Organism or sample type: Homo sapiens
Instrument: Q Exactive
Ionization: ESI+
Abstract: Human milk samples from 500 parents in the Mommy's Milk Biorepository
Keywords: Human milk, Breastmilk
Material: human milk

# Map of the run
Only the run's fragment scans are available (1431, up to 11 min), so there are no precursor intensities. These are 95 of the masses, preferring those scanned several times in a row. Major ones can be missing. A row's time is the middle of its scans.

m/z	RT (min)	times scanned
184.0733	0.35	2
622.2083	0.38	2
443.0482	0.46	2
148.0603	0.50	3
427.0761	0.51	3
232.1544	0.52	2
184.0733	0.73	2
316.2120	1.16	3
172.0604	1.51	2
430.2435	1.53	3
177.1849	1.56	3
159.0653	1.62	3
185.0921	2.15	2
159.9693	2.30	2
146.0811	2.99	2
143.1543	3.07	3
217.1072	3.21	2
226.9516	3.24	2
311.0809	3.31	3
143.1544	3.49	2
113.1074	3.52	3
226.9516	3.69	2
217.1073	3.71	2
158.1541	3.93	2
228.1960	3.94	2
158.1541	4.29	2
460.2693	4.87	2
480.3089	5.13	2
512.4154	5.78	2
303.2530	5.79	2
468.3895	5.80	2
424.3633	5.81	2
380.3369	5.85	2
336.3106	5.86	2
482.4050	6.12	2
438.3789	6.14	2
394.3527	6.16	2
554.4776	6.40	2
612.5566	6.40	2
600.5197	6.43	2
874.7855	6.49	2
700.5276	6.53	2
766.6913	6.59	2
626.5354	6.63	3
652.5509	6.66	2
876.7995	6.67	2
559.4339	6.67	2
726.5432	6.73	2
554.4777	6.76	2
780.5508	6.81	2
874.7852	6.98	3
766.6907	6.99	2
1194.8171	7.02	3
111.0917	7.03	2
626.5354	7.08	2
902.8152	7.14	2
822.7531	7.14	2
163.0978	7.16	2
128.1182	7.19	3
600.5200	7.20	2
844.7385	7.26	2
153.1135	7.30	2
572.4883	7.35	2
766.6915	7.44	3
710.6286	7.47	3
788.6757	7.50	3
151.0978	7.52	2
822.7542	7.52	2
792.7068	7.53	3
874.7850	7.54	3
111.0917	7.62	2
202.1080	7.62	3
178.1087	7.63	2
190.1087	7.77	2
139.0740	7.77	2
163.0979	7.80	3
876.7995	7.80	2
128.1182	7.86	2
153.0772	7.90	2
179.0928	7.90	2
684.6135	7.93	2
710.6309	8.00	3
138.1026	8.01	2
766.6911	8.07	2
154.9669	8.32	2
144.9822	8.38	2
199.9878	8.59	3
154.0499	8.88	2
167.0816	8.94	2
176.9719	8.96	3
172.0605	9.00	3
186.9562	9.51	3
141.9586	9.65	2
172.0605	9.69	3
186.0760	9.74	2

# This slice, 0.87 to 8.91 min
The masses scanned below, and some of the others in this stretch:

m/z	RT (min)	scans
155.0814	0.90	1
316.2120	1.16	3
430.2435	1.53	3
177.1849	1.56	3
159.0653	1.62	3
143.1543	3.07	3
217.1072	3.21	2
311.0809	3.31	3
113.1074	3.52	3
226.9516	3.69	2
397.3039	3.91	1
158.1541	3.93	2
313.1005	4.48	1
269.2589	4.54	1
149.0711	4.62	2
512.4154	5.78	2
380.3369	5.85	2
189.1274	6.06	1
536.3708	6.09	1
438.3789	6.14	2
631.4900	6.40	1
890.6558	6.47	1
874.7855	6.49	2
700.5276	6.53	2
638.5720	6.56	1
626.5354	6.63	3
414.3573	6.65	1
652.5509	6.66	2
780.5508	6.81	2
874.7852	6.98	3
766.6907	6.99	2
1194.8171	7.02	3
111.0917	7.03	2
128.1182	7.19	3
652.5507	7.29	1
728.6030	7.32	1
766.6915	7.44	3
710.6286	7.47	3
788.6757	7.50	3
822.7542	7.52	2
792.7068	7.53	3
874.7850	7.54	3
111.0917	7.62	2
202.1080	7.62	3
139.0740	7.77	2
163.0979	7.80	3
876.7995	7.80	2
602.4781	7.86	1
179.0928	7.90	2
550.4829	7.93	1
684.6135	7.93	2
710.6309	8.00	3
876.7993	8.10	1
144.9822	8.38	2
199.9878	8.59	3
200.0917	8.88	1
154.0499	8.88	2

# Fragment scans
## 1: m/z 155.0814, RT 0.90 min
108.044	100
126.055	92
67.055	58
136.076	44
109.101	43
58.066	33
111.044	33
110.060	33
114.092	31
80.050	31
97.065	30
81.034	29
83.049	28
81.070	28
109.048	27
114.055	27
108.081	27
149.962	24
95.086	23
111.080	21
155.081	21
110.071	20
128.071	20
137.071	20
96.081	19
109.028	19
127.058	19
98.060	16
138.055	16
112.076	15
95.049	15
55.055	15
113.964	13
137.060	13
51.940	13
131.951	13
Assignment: Composition C7H11N2O2+; not identified further.
Peaks:
- 155.081 C7H11N2O2+ (precursor)
- 138.055 C7H8NO2+
- 137.071 C7H9N2O+
- 128.071 C6H10NO2+
- 126.055 C6H8NO2+
- 114.055 C5H8NO2+
- 112.076 C6H10NO+
- 111.044 C6H7O2+
- 110.060 C6H8NO+
- 109.028 C6H5O2+
- 108.044 C6H6NO+
- 98.060 C5H8NO+
- 97.065 C6H9O+
- 96.081 C6H10N+
- 95.049 C6H7O+
- 83.049 C5H7O+
- 81.070 C6H9+
- 81.034 C5H5O+
- 80.050 C5H6N+
- 67.055 C5H7+
- 58.066 C3H8N+
- 55.055 C4H7+

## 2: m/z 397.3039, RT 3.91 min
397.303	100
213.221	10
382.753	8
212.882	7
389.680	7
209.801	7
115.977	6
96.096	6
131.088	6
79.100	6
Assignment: Composition C20H42N2NaO4+; not identified further. Another ion of the same compound would help confirm this.

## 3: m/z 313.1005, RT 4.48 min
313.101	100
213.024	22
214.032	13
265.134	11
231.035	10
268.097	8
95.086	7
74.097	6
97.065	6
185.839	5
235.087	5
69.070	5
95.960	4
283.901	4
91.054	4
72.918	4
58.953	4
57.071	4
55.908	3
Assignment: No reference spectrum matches. Ranked ion formulas (unconfirmed): C17H17N2O2S+ 0.87. If right, neutral C17H16N2O2S, [M+H]+. Assuming C17H17N2O2S+: fragments: 265.134 C17H17N2O+, 235.087 C15H11N2O+, 214.032 C12H8NOS+, 97.065 C6H9O+, 95.086 C7H11+, 91.054 C7H7+, 69.070 C5H9+, 57.071 C4H9+.

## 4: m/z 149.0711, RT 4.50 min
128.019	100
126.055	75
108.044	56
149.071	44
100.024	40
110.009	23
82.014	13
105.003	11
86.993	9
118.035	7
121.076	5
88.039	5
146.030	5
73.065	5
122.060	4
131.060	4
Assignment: Composition C8H9N2O+; not identified further. A better scan would help confirm this. Much of the strong signal is not assigned to this ion.

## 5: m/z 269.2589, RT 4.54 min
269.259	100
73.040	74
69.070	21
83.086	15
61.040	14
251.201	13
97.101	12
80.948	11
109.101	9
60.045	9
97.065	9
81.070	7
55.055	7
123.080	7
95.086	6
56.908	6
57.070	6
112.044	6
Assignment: Ion C16H33N2O+, likely [M+H]+ of C16H32N2O; structure open.
Peaks:
- 269.259 C16H33N2O+ (precursor)
- 123.080 C8H11O+
- 109.101 C8H13+
- 97.101 C7H13+
- 97.065 C6H9O+
- 95.086 C7H11+
- 83.086 C6H11+
- 81.070 C6H9+
- 73.040 C2H5N2O+
- 69.070 C5H9+
- 60.045 C2H6NO+
- 57.070 C4H9+
- 55.055 C4H7+

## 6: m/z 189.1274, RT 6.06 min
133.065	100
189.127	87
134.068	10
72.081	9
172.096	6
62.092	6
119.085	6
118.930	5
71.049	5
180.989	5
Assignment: Composition C13H17O+; not identified further.
Peaks:
- 189.127 C13H17O+ (precursor)
- 133.065 C9H9O+
- 119.085 C9H11+
- 71.049 C4H7O+

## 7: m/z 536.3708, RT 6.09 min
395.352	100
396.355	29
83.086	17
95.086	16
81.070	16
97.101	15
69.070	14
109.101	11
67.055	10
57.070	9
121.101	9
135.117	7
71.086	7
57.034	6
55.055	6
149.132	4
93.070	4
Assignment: LPE 22:1, C27H54NO7P, [M+H]+; lysophosphatidylethanolamine by its class-specific fragments. The chain is known only by its carbons and double bonds.
Peaks:
- 395.352 C25H47O3+
- 149.132 C11H17+
- 135.117 C10H15+
- 121.101 C9H13+
- 109.101 C8H13+
- 97.101 C7H13+
- 95.086 C7H11+
- 93.070 C7H9+
- 83.086 C6H11+
- 81.070 C6H9+
- 71.086 C5H11+
- 69.070 C5H9+
- 67.055 C5H7+
- 57.070 C4H9+
- 57.034 C3H5O+
- 55.055 C4H7+

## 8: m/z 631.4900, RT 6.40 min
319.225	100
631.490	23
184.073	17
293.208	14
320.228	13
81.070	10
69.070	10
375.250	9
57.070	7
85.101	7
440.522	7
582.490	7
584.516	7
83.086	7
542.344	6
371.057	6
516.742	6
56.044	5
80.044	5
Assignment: Tentative composition C37H68NaO6+. Another ion of the same compound would help confirm this.
Peaks:
- 631.490 C37H68NaO6+ (precursor)
- 375.250 C21H36NaO4+
- 319.225 C18H32NaO3+
- 293.208 C16H30NaO3+
- 85.101 C6H13+
- 83.086 C6H11+
- 81.070 C6H9+
- 69.070 C5H9+
- 57.070 C4H9+

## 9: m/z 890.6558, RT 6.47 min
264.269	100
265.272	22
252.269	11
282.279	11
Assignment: Ion C48H92NO13+, likely [M+H]+ of C48H91NO13; structure open. Class: Sphingolipids.
Peaks:
- 282.279 C18H36NO+
- 264.269 C18H34N+
- 252.269 C17H34N+

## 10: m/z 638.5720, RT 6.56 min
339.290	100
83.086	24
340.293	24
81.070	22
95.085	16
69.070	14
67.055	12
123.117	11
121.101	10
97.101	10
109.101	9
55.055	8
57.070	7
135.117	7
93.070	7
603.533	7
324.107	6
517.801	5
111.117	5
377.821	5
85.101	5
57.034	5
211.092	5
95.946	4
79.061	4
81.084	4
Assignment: DG 18:1_18:1, C39H72O5, [M+NH4]+; diacylglycerol by its class-specific fragments.
Peaks:
- 339.290 C21H39O3+
- 135.117 C10H15+
- 123.117 C9H15+
- 121.101 C9H13+
- 111.117 C8H15+
- 109.101 C8H13+
- 97.101 C7H13+
- 95.085 C7H11+
- 93.070 C7H9+
- 85.101 C6H13+
- 83.086 C6H11+
- 81.070 C6H9+
- 69.070 C5H9+
- 67.055 C5H7+
- 57.070 C4H9+
- 57.034 C3H5O+
- 55.055 C4H7+

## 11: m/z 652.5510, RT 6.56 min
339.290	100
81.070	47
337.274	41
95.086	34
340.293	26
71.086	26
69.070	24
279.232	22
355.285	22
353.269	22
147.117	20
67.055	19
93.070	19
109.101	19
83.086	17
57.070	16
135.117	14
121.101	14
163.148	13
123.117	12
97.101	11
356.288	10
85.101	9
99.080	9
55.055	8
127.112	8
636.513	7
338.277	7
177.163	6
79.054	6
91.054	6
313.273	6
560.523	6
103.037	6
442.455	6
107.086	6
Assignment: Tentative composition C39H74NO6+.
Peaks:
- 355.285 C21H39O4+
- 353.269 C21H37O4+
- 339.290 C21H39O3+
- 337.274 C21H37O3+
- 279.232 C18H31O2+
- 177.163 C13H21+
- 163.148 C12H19+
- 147.117 C11H15+
- 135.117 C10H15+
- 127.112 C8H15O+
- 123.117 C9H15+
- 121.101 C9H13+
- 109.101 C8H13+
- 107.086 C8H11+
- 99.080 C6H11O+
- 97.101 C7H13+
- 95.086 C7H11+
- 93.070 C7H9+
- 91.054 C7H7+
- 85.101 C6H13+
- 83.086 C6H11+
- 81.070 C6H9+
- 79.054 C6H7+
- 71.086 C5H11+
- 69.070 C5H9+
- 67.055 C5H7+
- 57.070 C4H9+
- 55.055 C4H7+

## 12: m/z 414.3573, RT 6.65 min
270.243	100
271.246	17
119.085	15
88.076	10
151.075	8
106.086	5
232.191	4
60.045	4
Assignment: Composition C24H48NO4+; not identified further.
Peaks:
- 270.243 C16H32NO2+
- 232.191 C12H26NO3+
- 151.075 C9H11O2+
- 119.085 C9H11+
- 106.086 C4H12NO2+
- 88.076 C4H10NO+
- 60.045 C2H6NO+

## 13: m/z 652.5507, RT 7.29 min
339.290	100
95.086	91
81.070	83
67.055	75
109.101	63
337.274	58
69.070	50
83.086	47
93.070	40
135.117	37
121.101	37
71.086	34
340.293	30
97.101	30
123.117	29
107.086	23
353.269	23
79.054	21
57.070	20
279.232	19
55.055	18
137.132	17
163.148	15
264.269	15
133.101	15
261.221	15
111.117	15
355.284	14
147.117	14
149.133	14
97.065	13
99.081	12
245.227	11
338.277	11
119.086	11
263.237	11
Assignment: Composition C39H74NO6+; not identified further. Class: Glycerolipids.
Peaks:
- 355.284 C21H39O4+
- 353.269 C21H37O4+
- 339.290 C21H39O3+
- 337.274 C21H37O3+
- 279.232 C18H31O2+
- 264.269 C18H34N+
- 263.237 C18H31O+
- 261.221 C18H29O+
- 245.227 C18H29+
- 163.148 C12H19+
- 149.133 C11H17+
- 147.117 C11H15+
- 137.132 C10H17+
- 135.117 C10H15+
- 133.101 C10H13+
- 123.117 C9H15+
- 121.101 C9H13+
- 119.086 C9H11+
- 111.117 C8H15+
- 109.101 C8H13+
- 107.086 C8H11+
- 99.081 C6H11O+
- 97.101 C7H13+
- 97.065 C6H9O+
- 95.086 C7H11+
- 93.070 C7H9+
- 83.086 C6H11+
- 81.070 C6H9+
- 79.054 C6H7+
- 71.086 C5H11+
- 69.070 C5H9+
- 67.055 C5H7+
- 57.070 C4H9+
- 55.055 C4H7+

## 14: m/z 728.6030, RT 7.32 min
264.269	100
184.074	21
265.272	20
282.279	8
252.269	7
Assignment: [M+H]+ of HexCer 18:1;O2/18:0, C42H81NO8 (rule-based lipid annotation).
Peaks:
- 282.279 C18H36NO+
- 264.269 C18H34N+
- 252.269 C17H34N+

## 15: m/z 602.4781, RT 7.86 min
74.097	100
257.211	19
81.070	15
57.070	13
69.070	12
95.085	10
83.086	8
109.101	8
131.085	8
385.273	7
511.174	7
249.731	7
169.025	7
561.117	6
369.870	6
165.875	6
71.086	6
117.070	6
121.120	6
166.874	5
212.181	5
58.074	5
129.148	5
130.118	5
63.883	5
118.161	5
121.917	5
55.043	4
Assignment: Tentative composition C37H64NO5+.
Peaks:
- 385.273 C25H37O3+
- 257.211 C15H29O3+
- 131.085 C10H11+
- 117.070 C9H9+
- 109.101 C8H13+
- 95.085 C7H11+
- 83.086 C6H11+
- 81.070 C6H9+
- 74.097 C4H12N+
- 71.086 C5H11+
- 69.070 C5H9+
- 57.070 C4H9+

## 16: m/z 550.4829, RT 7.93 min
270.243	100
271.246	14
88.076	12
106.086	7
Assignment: Precursor ion composition C34H64NO4+; no structure assigned.
Peaks:
- 270.243 C16H32NO2+

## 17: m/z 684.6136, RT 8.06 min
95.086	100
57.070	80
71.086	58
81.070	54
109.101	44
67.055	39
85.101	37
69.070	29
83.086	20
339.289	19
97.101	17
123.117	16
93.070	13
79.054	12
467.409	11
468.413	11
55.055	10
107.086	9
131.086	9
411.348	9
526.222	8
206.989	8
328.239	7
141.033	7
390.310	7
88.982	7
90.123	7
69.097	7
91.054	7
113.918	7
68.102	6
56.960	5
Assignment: Tentative composition C41H82NO6+.
Peaks:
- 467.409 C29H55O4+
- 339.289 C21H39O3+
- 131.086 C10H11+
- 123.117 C9H15+
- 109.101 C8H13+
- 107.086 C8H11+
- 97.101 C7H13+
- 95.086 C7H11+
- 93.070 C7H9+
- 91.054 C7H7+
- 85.101 C6H13+
- 83.086 C6H11+
- 81.070 C6H9+
- 79.054 C6H7+
- 71.086 C5H11+
- 69.070 C5H9+
- 67.055 C5H7+
- 57.070 C4H9+
- 55.055 C4H7+

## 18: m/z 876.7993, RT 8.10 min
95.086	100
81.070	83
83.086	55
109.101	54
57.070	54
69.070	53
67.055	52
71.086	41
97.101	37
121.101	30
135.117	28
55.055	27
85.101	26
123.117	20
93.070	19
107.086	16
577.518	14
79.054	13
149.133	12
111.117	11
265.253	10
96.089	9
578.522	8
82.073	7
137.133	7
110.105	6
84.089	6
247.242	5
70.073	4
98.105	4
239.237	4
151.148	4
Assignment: Ion C55H106NO6+, likely [M+NH4]+ of C55H102O6; structure open. Class: Glycerolipids.
Peaks:
- 577.518 C37H69O4+
- 265.253 C18H33O+
- 247.242 C18H31+
- 239.237 C16H31O+
- 151.148 C11H19+
- 149.133 C11H17+
- 137.133 C10H17+
- 135.117 C10H15+
- 123.117 C9H15+
- 121.101 C9H13+
- 111.117 C8H15+
- 109.101 C8H13+
- 107.086 C8H11+
- 97.101 C7H13+
- 95.086 C7H11+
- 93.070 C7H9+
- 85.101 C6H13+
- 83.086 C6H11+
- 81.070 C6H9+
- 79.054 C6H7+
- 71.086 C5H11+
- 69.070 C5H9+
- 67.055 C5H7+
- 57.070 C4H9+
- 55.055 C4H7+

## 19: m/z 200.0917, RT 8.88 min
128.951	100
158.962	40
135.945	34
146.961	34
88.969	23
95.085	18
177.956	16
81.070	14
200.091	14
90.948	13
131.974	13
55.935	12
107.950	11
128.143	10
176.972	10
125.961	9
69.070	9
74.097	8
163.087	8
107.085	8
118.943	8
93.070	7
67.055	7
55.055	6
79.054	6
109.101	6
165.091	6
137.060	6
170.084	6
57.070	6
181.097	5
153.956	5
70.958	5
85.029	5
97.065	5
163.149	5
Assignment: Reads as inorganic or metal-containing ion.

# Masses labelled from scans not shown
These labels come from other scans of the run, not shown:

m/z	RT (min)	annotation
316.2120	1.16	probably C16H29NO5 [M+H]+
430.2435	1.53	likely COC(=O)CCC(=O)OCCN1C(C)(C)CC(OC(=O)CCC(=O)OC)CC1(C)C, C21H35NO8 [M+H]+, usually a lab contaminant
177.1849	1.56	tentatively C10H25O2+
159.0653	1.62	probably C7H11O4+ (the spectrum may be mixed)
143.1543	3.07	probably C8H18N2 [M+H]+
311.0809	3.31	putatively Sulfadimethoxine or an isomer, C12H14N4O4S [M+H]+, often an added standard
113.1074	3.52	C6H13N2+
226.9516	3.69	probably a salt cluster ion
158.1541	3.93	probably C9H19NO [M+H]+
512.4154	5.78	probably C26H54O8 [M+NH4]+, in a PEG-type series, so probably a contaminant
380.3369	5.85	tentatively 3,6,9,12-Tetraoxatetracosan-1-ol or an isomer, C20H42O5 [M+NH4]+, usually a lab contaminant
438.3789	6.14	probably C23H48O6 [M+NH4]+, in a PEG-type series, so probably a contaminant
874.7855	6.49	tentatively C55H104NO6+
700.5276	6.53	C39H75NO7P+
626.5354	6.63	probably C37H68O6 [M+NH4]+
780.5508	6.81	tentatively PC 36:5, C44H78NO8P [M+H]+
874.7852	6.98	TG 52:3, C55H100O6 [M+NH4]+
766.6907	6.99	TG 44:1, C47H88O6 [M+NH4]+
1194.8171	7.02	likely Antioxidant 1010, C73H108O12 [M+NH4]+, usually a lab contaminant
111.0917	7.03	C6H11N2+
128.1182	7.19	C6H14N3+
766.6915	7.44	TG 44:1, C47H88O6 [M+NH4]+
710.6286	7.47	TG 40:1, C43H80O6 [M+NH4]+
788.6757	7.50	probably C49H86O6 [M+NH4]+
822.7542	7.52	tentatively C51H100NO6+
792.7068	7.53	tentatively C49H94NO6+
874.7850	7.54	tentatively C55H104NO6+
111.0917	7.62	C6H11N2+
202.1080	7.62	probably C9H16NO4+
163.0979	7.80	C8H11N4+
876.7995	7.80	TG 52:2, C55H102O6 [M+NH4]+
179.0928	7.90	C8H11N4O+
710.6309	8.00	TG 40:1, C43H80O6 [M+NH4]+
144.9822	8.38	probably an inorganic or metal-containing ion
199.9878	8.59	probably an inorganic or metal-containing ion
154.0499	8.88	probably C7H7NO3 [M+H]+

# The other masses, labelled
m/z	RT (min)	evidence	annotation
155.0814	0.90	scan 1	C7H11N2O2+
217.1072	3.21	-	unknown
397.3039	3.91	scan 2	probably C20H42N2NaO4+
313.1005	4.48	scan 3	unknown
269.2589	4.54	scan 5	probably C16H32N2O [M+H]+
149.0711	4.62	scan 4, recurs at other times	probably C8H9N2O+ (the spectrum may be mixed) (perhaps background, or a peak's tail)
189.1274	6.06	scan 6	C13H17O+
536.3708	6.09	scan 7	LPE 22:1, C27H54NO7P [M+H]+
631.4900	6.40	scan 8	tentatively C37H68NaO6+
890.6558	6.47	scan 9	probably C48H91NO13 [M+H]+
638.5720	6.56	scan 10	DG 18:1_18:1, C39H72O5 [M+NH4]+
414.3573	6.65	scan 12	C24H48NO4+
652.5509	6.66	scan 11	tentatively C39H74NO6+
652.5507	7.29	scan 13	C39H74NO6+
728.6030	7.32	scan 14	HexCer 18:1;O2/18:0, C42H81NO8 [M+H]+
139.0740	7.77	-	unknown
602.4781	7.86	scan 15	tentatively C37H64NO5+
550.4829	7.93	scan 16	C34H64NO4+
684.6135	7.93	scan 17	tentatively C41H82NO6+
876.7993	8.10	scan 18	probably C55H102O6 [M+NH4]+
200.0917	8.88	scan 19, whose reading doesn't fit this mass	unknown